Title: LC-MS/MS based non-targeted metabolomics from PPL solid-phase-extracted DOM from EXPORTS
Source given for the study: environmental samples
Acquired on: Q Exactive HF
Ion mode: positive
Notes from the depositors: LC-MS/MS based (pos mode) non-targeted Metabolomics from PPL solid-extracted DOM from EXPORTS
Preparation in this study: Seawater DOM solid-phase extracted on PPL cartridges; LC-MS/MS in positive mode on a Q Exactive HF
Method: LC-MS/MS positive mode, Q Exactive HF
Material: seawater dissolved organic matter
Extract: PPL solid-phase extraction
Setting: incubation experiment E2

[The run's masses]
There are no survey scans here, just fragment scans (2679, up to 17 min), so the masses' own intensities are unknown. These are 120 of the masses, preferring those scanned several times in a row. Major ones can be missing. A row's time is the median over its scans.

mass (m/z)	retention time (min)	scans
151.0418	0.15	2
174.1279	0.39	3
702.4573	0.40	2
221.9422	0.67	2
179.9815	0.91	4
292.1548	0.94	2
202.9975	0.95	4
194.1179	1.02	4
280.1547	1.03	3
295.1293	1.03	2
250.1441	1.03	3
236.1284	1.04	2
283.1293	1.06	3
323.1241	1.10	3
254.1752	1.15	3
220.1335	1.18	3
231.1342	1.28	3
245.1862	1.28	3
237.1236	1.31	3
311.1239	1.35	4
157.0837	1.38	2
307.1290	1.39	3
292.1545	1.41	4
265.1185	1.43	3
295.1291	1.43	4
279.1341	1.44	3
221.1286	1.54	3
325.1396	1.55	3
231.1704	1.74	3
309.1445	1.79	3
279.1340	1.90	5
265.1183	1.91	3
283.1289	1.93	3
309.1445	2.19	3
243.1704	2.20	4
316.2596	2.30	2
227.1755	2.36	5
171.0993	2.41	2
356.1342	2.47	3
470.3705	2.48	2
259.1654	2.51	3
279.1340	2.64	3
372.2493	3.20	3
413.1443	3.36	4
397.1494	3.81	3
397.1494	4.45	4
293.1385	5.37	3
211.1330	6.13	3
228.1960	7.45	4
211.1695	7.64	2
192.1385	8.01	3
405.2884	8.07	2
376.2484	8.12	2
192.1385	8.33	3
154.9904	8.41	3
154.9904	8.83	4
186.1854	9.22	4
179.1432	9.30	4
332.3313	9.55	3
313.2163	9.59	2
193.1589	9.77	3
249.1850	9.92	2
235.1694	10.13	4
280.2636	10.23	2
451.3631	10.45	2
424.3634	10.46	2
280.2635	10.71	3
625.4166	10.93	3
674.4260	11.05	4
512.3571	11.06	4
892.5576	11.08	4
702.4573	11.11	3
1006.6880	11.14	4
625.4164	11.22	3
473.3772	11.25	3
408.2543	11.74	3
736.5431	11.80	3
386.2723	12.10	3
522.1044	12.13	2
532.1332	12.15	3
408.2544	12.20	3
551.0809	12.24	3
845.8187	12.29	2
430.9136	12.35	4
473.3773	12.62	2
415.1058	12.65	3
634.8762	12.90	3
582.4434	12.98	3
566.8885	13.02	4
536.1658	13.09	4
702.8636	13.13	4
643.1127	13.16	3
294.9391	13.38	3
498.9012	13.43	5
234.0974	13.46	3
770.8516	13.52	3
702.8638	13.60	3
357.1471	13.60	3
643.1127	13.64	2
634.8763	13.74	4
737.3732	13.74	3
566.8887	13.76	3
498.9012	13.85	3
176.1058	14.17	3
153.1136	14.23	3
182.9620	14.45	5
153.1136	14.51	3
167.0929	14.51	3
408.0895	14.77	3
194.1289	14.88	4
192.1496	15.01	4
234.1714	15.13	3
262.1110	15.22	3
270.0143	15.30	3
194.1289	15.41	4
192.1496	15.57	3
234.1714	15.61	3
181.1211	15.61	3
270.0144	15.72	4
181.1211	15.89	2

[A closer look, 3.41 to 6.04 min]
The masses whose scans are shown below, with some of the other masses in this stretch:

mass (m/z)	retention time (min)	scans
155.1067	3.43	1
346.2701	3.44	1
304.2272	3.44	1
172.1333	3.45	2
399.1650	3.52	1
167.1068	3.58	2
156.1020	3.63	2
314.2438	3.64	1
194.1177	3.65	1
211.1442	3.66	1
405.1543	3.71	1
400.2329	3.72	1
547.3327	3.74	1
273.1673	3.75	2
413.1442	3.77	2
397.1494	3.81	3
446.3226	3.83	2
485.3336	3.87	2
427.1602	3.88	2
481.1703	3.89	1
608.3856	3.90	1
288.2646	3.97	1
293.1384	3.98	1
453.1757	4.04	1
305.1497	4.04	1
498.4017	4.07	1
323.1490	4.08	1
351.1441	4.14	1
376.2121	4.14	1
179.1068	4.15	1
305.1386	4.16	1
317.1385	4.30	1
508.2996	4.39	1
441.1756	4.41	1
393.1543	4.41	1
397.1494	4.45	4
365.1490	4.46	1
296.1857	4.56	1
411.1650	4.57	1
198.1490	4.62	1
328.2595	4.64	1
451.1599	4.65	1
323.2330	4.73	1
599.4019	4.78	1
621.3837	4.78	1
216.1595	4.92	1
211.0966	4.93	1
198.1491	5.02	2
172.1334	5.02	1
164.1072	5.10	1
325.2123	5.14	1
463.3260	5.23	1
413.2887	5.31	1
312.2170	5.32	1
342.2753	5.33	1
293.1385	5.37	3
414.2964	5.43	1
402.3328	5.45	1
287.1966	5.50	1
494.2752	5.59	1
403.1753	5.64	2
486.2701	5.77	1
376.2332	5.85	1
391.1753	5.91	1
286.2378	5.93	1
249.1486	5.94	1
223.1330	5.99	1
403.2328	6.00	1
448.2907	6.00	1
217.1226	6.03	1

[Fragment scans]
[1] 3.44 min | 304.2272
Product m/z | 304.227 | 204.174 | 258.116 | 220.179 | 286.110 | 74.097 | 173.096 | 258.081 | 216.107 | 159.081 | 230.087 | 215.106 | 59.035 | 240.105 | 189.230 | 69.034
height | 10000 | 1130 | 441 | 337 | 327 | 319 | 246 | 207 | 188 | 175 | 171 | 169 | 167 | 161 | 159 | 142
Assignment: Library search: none. No confident formula. By mass alone: 173.096 C12H13O+, 74.097 C4H12N+, 69.034 C4H5O+.

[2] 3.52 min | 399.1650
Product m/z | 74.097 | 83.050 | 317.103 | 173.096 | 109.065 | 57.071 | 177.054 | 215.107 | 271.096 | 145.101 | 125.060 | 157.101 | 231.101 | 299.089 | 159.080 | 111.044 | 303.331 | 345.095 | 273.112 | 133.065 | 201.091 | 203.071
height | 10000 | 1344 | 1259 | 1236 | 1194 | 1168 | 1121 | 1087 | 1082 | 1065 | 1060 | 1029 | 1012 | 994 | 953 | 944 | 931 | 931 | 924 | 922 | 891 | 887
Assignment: Tentative composition C19H27O9+.

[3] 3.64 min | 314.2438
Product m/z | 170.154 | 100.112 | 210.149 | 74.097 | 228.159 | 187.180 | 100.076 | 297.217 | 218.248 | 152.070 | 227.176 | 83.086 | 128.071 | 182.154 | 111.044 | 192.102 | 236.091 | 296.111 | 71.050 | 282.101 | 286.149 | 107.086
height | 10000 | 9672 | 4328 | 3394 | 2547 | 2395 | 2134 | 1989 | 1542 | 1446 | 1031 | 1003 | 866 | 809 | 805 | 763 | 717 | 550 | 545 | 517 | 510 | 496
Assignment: Likely formula C16H31N3O3 ([M+H]+, ion C16H32N3O3+). Estimated probability 0.89.
Annotated peaks:
- m/z 71.050 C4H7O+
- m/z 74.097 C4H12N+
- m/z 83.086 C6H11+
- m/z 100.076 C5H10NO+
- m/z 100.112 C6H14N+
- m/z 107.086 C8H11+
- m/z 111.044 C6H7O2+
- m/z 128.071 C6H10NO2+
- m/z 152.070 C8H10NO2+
- m/z 170.154 C10H20NO+
- m/z 182.154 C11H20NO+
- m/z 210.149 C12H20NO2+
- m/z 227.176 C12H23N2O2+ loss of C4H9NO
- m/z 297.217 C16H29N2O3+ loss of NH3

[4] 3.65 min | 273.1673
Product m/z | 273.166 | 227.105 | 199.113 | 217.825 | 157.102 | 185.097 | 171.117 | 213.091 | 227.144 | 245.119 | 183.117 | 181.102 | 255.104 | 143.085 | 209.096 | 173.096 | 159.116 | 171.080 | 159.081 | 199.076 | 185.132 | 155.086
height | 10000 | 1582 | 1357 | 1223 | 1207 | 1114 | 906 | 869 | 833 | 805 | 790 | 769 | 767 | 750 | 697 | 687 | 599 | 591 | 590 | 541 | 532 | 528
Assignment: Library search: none. No confident formula. By mass alone: 171.117 C13H15+, 157.102 C12H13+, 155.086 C12H11+.

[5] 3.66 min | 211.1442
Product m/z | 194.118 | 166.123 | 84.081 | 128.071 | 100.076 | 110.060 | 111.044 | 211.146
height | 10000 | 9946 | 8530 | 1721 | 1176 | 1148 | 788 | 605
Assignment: Likely formula C11H18N2O2 ([M+H]+, ion C11H19N2O2+). Estimated probability 0.73.
Annotated peaks:
- m/z 84.081 C5H10N+
- m/z 100.076 C5H10NO+
- m/z 110.060 C6H8NO+
- m/z 111.044 C6H7O2+
- m/z 128.071 C6H10NO2+ loss of C5H9N
- m/z 166.123 C10H16NO+ loss of CH3NO
- m/z 194.118 C11H16NO2+ loss of NH3
- m/z 211.146 C11H19N2O2+ (precursor)

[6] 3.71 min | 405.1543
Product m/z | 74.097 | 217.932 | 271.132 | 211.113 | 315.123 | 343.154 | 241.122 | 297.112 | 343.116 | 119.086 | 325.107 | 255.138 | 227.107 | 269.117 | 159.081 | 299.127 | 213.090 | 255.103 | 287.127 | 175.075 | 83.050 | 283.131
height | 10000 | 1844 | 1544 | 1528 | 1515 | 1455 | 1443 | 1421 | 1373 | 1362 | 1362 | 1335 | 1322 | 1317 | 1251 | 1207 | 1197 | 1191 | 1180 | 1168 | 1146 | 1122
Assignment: Tentative composition C21H25O8+. A better scan would help confirm this.

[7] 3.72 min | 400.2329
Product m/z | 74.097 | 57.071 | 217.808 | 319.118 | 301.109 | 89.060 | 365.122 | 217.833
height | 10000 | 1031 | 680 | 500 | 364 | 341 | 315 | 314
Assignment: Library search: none. Ranked ion formulas (unconfirmed): C20H34NO7+, score 0.55. By mass alone: 74.097 C4H12N+, 57.071 C4H9+.

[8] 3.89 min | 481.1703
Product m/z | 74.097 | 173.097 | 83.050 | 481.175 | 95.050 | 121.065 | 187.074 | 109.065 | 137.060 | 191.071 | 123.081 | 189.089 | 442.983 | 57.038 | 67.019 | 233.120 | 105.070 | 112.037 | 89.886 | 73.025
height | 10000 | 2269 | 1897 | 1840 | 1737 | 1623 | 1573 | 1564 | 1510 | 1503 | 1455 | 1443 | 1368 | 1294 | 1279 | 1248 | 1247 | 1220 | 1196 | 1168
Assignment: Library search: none. No confident formula. By mass alone: 123.081 C8H11O+, 121.065 C8H9O+, 95.050 C6H7O+, 74.097 C4H12N+.

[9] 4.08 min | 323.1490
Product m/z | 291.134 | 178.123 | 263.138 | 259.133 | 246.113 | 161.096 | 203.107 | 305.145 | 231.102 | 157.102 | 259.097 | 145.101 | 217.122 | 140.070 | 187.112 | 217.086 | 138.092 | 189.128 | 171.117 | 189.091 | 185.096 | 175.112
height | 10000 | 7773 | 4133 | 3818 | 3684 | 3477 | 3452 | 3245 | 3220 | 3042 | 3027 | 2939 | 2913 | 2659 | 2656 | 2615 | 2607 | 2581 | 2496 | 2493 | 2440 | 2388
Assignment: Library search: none. No confident formula. Mass differences fit CH2O2 + H2O to 259.133, C6H10O5 to 161.096. By mass alone: 171.117 C13H15+, 161.096 C11H13O+, 157.102 C12H13+, 138.092 C8H12NO+.

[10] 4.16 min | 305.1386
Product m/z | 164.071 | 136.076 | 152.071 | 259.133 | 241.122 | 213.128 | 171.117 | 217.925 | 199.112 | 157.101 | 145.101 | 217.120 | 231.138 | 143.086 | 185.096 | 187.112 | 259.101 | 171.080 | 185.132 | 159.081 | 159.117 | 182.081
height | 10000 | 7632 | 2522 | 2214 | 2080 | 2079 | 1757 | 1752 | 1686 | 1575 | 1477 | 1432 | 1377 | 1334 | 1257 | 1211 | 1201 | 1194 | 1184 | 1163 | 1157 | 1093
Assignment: Ion formula C17H21O5+; adduct and structure open.

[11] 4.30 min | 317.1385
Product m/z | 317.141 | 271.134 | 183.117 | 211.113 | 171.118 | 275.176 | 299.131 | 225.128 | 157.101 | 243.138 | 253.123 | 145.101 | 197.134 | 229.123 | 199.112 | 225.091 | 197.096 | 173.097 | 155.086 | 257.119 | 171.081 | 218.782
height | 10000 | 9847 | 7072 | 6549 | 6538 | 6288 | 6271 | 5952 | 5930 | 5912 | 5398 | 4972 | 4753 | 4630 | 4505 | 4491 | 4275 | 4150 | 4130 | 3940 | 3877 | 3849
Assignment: Likely formula C18H20O5 ([M+H]+, ion C18H21O5+). Estimated probability 0.82.
Annotated peaks:
- m/z 145.101 C11H13+
- m/z 155.086 C12H11+
- m/z 171.081 C12H11O+
- m/z 171.118 C13H15+
- m/z 173.097 C12H13O+
- m/z 183.117 C14H15+
- m/z 197.096 C14H13O+
- m/z 197.134 C15H17+
- m/z 199.112 C14H15O+
- m/z 211.113 C15H15O+
- m/z 225.091 C15H13O2+ loss of C3H8O3
- m/z 225.128 C16H17O+ loss of C2H4O4
- m/z 229.123 C15H17O2+ loss of C3H4O3
- m/z 243.138 C16H19O2+ loss of C2H2O3
- m/z 253.123 C17H17O2+ loss of CH2O2 + H2O
- m/z 257.119 C16H17O3+ loss of C2H4O2
- m/z 271.134 C17H19O3+ loss of CH2O2
- m/z 317.141 C18H21O5+ (precursor)

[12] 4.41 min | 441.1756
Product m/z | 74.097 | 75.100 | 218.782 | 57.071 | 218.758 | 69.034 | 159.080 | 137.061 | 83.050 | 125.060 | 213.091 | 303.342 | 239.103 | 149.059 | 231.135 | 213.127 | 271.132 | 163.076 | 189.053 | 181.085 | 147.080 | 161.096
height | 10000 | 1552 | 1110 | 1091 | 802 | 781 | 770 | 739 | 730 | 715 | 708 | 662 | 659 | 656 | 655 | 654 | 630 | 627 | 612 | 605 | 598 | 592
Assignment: Tentative composition C21H29O10+. This ion alone may not settle the call. Some main peaks are unassigned, so the spectrum may be mixed.

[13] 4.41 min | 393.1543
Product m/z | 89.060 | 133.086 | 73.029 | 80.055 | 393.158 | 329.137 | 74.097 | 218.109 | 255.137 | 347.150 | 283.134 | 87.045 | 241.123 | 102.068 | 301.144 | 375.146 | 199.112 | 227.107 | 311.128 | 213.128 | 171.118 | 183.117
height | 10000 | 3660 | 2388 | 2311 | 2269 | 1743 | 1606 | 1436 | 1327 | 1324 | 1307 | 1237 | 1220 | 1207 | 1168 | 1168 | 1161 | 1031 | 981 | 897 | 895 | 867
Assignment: Likely formula C20H24O8 ([M+H]+, ion C20H25O8+). Estimated probability 0.90.
Annotated peaks:
- m/z 73.029 C3H5O2+
- m/z 87.045 C4H7O2+
- m/z 89.060 C4H9O2+
- m/z 133.086 C6H13O3+
- m/z 171.118 C13H15+
- m/z 183.117 C14H15+
- m/z 199.112 C14H15O+
- m/z 213.128 C15H17O+
- m/z 218.109 C17H14+•
- m/z 227.107 C15H15O2+
- m/z 241.123 C16H17O2+
- m/z 283.134 C18H19O3+
- m/z 301.144 C18H21O4+ loss of C2H4O4
- m/z 347.150 C19H23O6+ loss of CH2O2
- m/z 375.146 C20H23O7+ loss of H2O
- m/z 393.158 C20H25O8+ (precursor)

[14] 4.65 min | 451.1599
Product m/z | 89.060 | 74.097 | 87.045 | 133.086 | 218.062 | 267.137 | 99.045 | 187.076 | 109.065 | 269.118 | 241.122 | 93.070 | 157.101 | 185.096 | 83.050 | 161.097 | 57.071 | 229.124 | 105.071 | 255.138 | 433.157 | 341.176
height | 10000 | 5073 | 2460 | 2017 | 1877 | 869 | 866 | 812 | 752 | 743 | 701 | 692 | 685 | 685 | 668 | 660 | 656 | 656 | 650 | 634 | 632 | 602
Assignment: Tentative composition C22H27O10+. A better scan would help confirm this. Estimated probability 0.80.
Annotated peaks:
- m/z 57.071 C4H9+
- m/z 83.050 C5H7O+
- m/z 87.045 C4H7O2+
- m/z 89.060 C4H9O2+
- m/z 93.070 C7H9+
- m/z 99.045 C5H7O2+
- m/z 105.071 C8H9+
- m/z 109.065 C7H9O+
- m/z 133.086 C6H13O3+
- m/z 157.101 C12H13+
- m/z 161.097 C11H13O+
- m/z 185.096 C13H13O+
- m/z 187.076 C12H11O2+
- m/z 229.124 C15H17O2+
- m/z 269.118 C17H17O3+

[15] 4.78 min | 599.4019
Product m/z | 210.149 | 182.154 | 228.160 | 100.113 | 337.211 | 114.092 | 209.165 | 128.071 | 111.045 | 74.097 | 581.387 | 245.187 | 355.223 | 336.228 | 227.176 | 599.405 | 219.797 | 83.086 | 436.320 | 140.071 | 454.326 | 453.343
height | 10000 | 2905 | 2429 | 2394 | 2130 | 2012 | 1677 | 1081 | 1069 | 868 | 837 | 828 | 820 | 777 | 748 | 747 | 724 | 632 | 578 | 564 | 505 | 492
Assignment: Tentatively O=C(O)CCCCCNC(=O)CCCCCNC(=O)CCCCCNC(=O)CCCCCNC(=O)CCCCC(=O)O or a related isomer (C30H54N4O8, [M+H]+). Estimated probability 0.52. Class: Fatty Acyls.
Annotated peaks:
- m/z 74.097 C4H12N+
- m/z 83.086 C6H11+
- m/z 100.113 C6H14N+
- m/z 111.045 C6H7O2+
- m/z 114.092 C6H12NO+
- m/z 128.071 C6H10NO2+
- m/z 140.071 C7H10NO2+
- m/z 182.154 C11H20NO+
- m/z 209.165 C12H21N2O+
- m/z 210.149 C12H20NO2+
- m/z 227.176 C12H23N2O2+
- m/z 228.160 C12H22NO3+
- m/z 245.187 C12H25N2O3+
- m/z 453.343 C23H49O8+
- m/z 599.405 C30H55N4O8+ (precursor)
Structure candidates for C30H54N4O8 [M+H]+, most likely first:
- O=C(O)CCCCCNC(=O)CCCCCNC(=O)CCCCCNC(=O)CCCCCNC(=O)CCCCC(=O)O, p=0.13
- other, p=0.87

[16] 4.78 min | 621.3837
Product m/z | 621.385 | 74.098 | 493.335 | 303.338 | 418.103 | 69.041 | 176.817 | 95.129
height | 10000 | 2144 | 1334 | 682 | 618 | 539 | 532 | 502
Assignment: Comes out with scan 15, and together they fit one molecule, C30H54N4O8, as [M+H]+ there and [M+Na]+ here. That would make the ion C30H54N4NaO8+.

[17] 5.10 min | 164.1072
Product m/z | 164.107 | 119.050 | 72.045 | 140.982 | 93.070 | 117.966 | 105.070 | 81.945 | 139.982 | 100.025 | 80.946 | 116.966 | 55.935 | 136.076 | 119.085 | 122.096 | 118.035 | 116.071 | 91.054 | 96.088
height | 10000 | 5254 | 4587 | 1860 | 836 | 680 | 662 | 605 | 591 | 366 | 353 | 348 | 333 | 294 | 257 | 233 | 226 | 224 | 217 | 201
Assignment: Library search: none. No confident formula. Mass differences fit C2H7N to 119.050. By mass alone: 105.070 C8H9+, 93.070 C7H9+, 72.045 C3H6NO+.

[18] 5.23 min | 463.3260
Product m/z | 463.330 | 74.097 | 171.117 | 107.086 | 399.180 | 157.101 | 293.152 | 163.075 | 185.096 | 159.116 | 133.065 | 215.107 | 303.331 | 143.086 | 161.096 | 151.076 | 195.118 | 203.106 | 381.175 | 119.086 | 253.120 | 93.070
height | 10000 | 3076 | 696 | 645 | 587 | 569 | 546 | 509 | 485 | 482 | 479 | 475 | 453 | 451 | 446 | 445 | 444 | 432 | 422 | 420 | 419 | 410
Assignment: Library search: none. No confident formula. By mass alone: 143.086 C11H11+, 119.086 C9H11+, 107.086 C8H11+, 93.070 C7H9+, 74.097 C4H12N+.

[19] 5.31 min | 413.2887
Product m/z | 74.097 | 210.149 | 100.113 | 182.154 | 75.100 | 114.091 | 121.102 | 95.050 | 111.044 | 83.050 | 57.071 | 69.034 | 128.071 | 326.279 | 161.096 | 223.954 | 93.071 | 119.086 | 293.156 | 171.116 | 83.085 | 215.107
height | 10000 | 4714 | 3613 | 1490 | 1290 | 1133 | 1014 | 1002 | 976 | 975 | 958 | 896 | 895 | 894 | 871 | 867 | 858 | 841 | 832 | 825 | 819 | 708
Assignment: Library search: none. No confident formula. By mass alone: 128.071 C6H10NO2+, 121.102 C9H13+, 119.086 C9H11+, 114.091 C6H12NO+, 111.044 C6H7O2+, 100.113 C6H14N+, 95.050 C6H7O+, 93.071 C7H9+, 83.085 C6H11+, 83.050 C5H7O+, 74.097 C4H12N+, 69.034 C4H5O+.

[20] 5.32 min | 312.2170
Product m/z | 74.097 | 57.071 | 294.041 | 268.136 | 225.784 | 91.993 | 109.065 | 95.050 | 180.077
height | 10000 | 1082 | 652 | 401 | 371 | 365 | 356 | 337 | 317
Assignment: Ion formula C17H30NO4+; adduct and structure open. Estimated probability 0.98.
Annotated peaks:
- m/z 57.071 C4H9+
- m/z 74.097 C4H12N+

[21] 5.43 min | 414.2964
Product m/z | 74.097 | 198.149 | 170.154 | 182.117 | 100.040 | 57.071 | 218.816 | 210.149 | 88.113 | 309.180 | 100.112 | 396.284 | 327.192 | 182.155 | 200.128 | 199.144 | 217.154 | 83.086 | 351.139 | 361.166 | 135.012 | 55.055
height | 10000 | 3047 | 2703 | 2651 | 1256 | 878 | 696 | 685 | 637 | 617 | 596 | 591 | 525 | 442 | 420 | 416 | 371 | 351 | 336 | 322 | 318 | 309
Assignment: Tentative composition C21H40N3O5+. Estimated probability 0.58.
Annotated peaks:
- m/z 57.071 C4H9+
- m/z 74.097 C4H12N+
- m/z 88.113 C5H14N+
- m/z 100.040 C4H6NO2+
- m/z 100.112 C6H14N+
- m/z 170.154 C10H20NO+
- m/z 182.117 C10H16NO2+
- m/z 182.155 C11H20NO+
- m/z 198.149 C11H20NO2+
- m/z 199.144 C10H19N2O2+
- m/z 210.149 C12H20NO2+
- m/z 327.192 C16H27N2O5+ loss of C5H13N

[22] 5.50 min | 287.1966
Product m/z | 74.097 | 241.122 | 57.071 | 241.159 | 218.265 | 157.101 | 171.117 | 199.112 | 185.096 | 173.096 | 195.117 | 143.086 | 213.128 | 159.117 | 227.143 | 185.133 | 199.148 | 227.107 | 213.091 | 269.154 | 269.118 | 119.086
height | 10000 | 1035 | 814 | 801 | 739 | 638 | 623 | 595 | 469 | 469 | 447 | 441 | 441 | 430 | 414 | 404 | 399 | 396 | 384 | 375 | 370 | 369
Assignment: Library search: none. Ranked ion formulas (unconfirmed): C14H27N2O4+, score 0.31. By mass alone: 74.097 C4H12N+.

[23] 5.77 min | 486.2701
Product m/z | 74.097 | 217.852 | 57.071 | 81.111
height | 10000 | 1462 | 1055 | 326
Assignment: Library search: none. Ranked ion formulas (unconfirmed): C24H40NO9+, score 0.27. By mass alone: 74.097 C4H12N+.

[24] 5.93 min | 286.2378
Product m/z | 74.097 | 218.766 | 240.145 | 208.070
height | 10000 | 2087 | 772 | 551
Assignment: Likely formula C16H31NO3 ([M+H]+, ion C16H32NO3+). Estimated probability 0.76.
Annotated peaks:
- m/z 74.097 C4H12N+

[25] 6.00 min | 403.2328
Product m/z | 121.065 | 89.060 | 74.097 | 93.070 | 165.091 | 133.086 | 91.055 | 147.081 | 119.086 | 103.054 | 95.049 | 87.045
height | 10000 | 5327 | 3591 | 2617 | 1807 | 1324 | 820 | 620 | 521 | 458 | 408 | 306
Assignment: [M+H]+ of C20H34O8; best candidate, uncertain: OCCOCCOCCOCCOCCOCCOCCOc1ccccc1. Estimated probability 0.69.
Annotated peaks:
- m/z 89.060 C4H9O2+
- m/z 91.055 C7H7+
- m/z 93.070 C7H9+
- m/z 95.049 C6H7O+
- m/z 103.054 C8H7+
- m/z 119.086 C9H11+
- m/z 121.065 C8H9O+
- m/z 133.086 C6H13O3+
- m/z 147.081 C10H11O+
- m/z 165.091 C10H13O2+
Structure candidates for C20H34O8 [M+H]+, most likely first:
- OCCOCCOCCOCCOCCOCCOCCOc1ccccc1, p=0.69
- other, p=0.31

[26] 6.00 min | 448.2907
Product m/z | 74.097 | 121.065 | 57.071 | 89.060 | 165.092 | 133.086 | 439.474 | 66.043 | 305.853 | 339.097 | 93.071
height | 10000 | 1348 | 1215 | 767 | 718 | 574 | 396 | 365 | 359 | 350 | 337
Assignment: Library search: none. Ranked ion formulas (unconfirmed): C22H42NO8+, score 0.76. Assuming C22H42NO8+: fragments: 165.092 C10H13O2+, 133.086 C6H13O3+, 121.065 C8H9O+, 89.060 C4H9O2+, 57.071 C4H9+.

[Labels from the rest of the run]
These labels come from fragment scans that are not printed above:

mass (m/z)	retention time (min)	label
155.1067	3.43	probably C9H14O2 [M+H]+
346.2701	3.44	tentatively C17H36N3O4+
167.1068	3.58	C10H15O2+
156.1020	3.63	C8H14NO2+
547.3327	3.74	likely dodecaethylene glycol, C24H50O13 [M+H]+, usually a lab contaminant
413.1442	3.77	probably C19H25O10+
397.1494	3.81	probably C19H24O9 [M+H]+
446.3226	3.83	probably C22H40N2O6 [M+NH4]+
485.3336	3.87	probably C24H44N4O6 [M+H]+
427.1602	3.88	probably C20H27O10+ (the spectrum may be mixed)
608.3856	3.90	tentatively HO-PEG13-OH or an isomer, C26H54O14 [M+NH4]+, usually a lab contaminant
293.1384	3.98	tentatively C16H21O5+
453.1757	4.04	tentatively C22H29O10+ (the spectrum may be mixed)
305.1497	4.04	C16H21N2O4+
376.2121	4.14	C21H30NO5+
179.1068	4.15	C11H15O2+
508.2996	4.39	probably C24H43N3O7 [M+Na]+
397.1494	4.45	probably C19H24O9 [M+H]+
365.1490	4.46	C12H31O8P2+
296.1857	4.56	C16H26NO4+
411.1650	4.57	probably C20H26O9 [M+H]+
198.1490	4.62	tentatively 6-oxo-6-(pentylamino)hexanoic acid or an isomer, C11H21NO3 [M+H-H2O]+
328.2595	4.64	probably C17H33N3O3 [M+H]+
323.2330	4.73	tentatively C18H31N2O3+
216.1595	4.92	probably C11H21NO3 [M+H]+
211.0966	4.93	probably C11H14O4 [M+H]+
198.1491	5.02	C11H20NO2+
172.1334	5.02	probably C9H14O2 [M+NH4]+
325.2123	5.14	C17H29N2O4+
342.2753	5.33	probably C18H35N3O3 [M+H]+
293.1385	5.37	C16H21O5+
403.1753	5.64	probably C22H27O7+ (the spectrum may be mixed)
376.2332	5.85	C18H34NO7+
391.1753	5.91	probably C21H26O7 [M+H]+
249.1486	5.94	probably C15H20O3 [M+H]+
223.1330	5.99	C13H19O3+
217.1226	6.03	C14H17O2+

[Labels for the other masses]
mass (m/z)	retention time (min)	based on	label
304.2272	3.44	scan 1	unassigned
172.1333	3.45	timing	probably [M+NH4]+ of the molecule that gives 155.1067 (C9H14O2)
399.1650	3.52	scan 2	tentatively C19H27O9+
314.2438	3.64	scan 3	probably C16H31N3O3 [M+H]+
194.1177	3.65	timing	probably [M+H-NH3]+ of the molecule that gives 211.1442 (C11H18N2O2)
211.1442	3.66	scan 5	probably C11H18N2O2 [M+H]+
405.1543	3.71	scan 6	tentatively C21H25O8+
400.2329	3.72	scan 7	unassigned
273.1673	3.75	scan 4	unassigned
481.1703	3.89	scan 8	unassigned
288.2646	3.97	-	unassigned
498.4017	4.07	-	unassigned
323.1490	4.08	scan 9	unassigned
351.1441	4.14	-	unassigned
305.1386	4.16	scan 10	probably C17H21O5+
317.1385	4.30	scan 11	probably C18H20O5 [M+H]+
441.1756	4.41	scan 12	tentatively C21H29O10+ (the spectrum may be mixed)
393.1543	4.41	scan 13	probably C20H24O8 [M+H]+
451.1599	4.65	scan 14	tentatively C22H27O10+
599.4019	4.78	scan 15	tentatively O=C(O)CCCCCNC(=O)CCCCCNC(=O)CCCCCNC(=O)CCCCCNC(=O)CCCCC(=O)O or an isomer, C30H54N4O8 [M+H]+, usually a lab contaminant
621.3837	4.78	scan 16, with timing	probably [M+Na]+ of the molecule that gives 599.4019 (C30H54N4O8), usually a lab contaminant
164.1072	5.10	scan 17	unassigned
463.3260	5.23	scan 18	unassigned
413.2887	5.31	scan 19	unassigned
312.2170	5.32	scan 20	C17H30NO4+
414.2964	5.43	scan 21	tentatively C21H40N3O5+
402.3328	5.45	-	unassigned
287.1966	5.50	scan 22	unassigned
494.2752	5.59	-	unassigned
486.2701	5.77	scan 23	unassigned
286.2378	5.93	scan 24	probably C16H31NO3 [M+H]+
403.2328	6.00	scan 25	tentatively OCCOCCOCCOCCOCCOCCOCCOc1ccccc1, C20H34O8 [M+H]+, usually a lab contaminant
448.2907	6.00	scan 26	unassigned

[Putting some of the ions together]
- At 3.43 min, 2 masses probably come from one molecule, C9H14O2: 155.1067 [M+H]+ and 172.1333 [M+NH4]+.
- At 3.66 min, 2 masses probably come from one molecule, C11H18N2O2: 211.1442 [M+H]+ and 194.1177 [M+H-NH3]+.
- At 4.78 min, 2 masses probably come from one molecule, tentatively O=C(O)CCCCCNC(=O)CCCCCNC(=O)CCCCCNC(=O)CCCCCNC(=O)CCCCC(=O)O or an isomer (C30H54N4O8), usually a lab contaminant: 599.4019 [M+H]+ and 621.3837 [M+Na]+.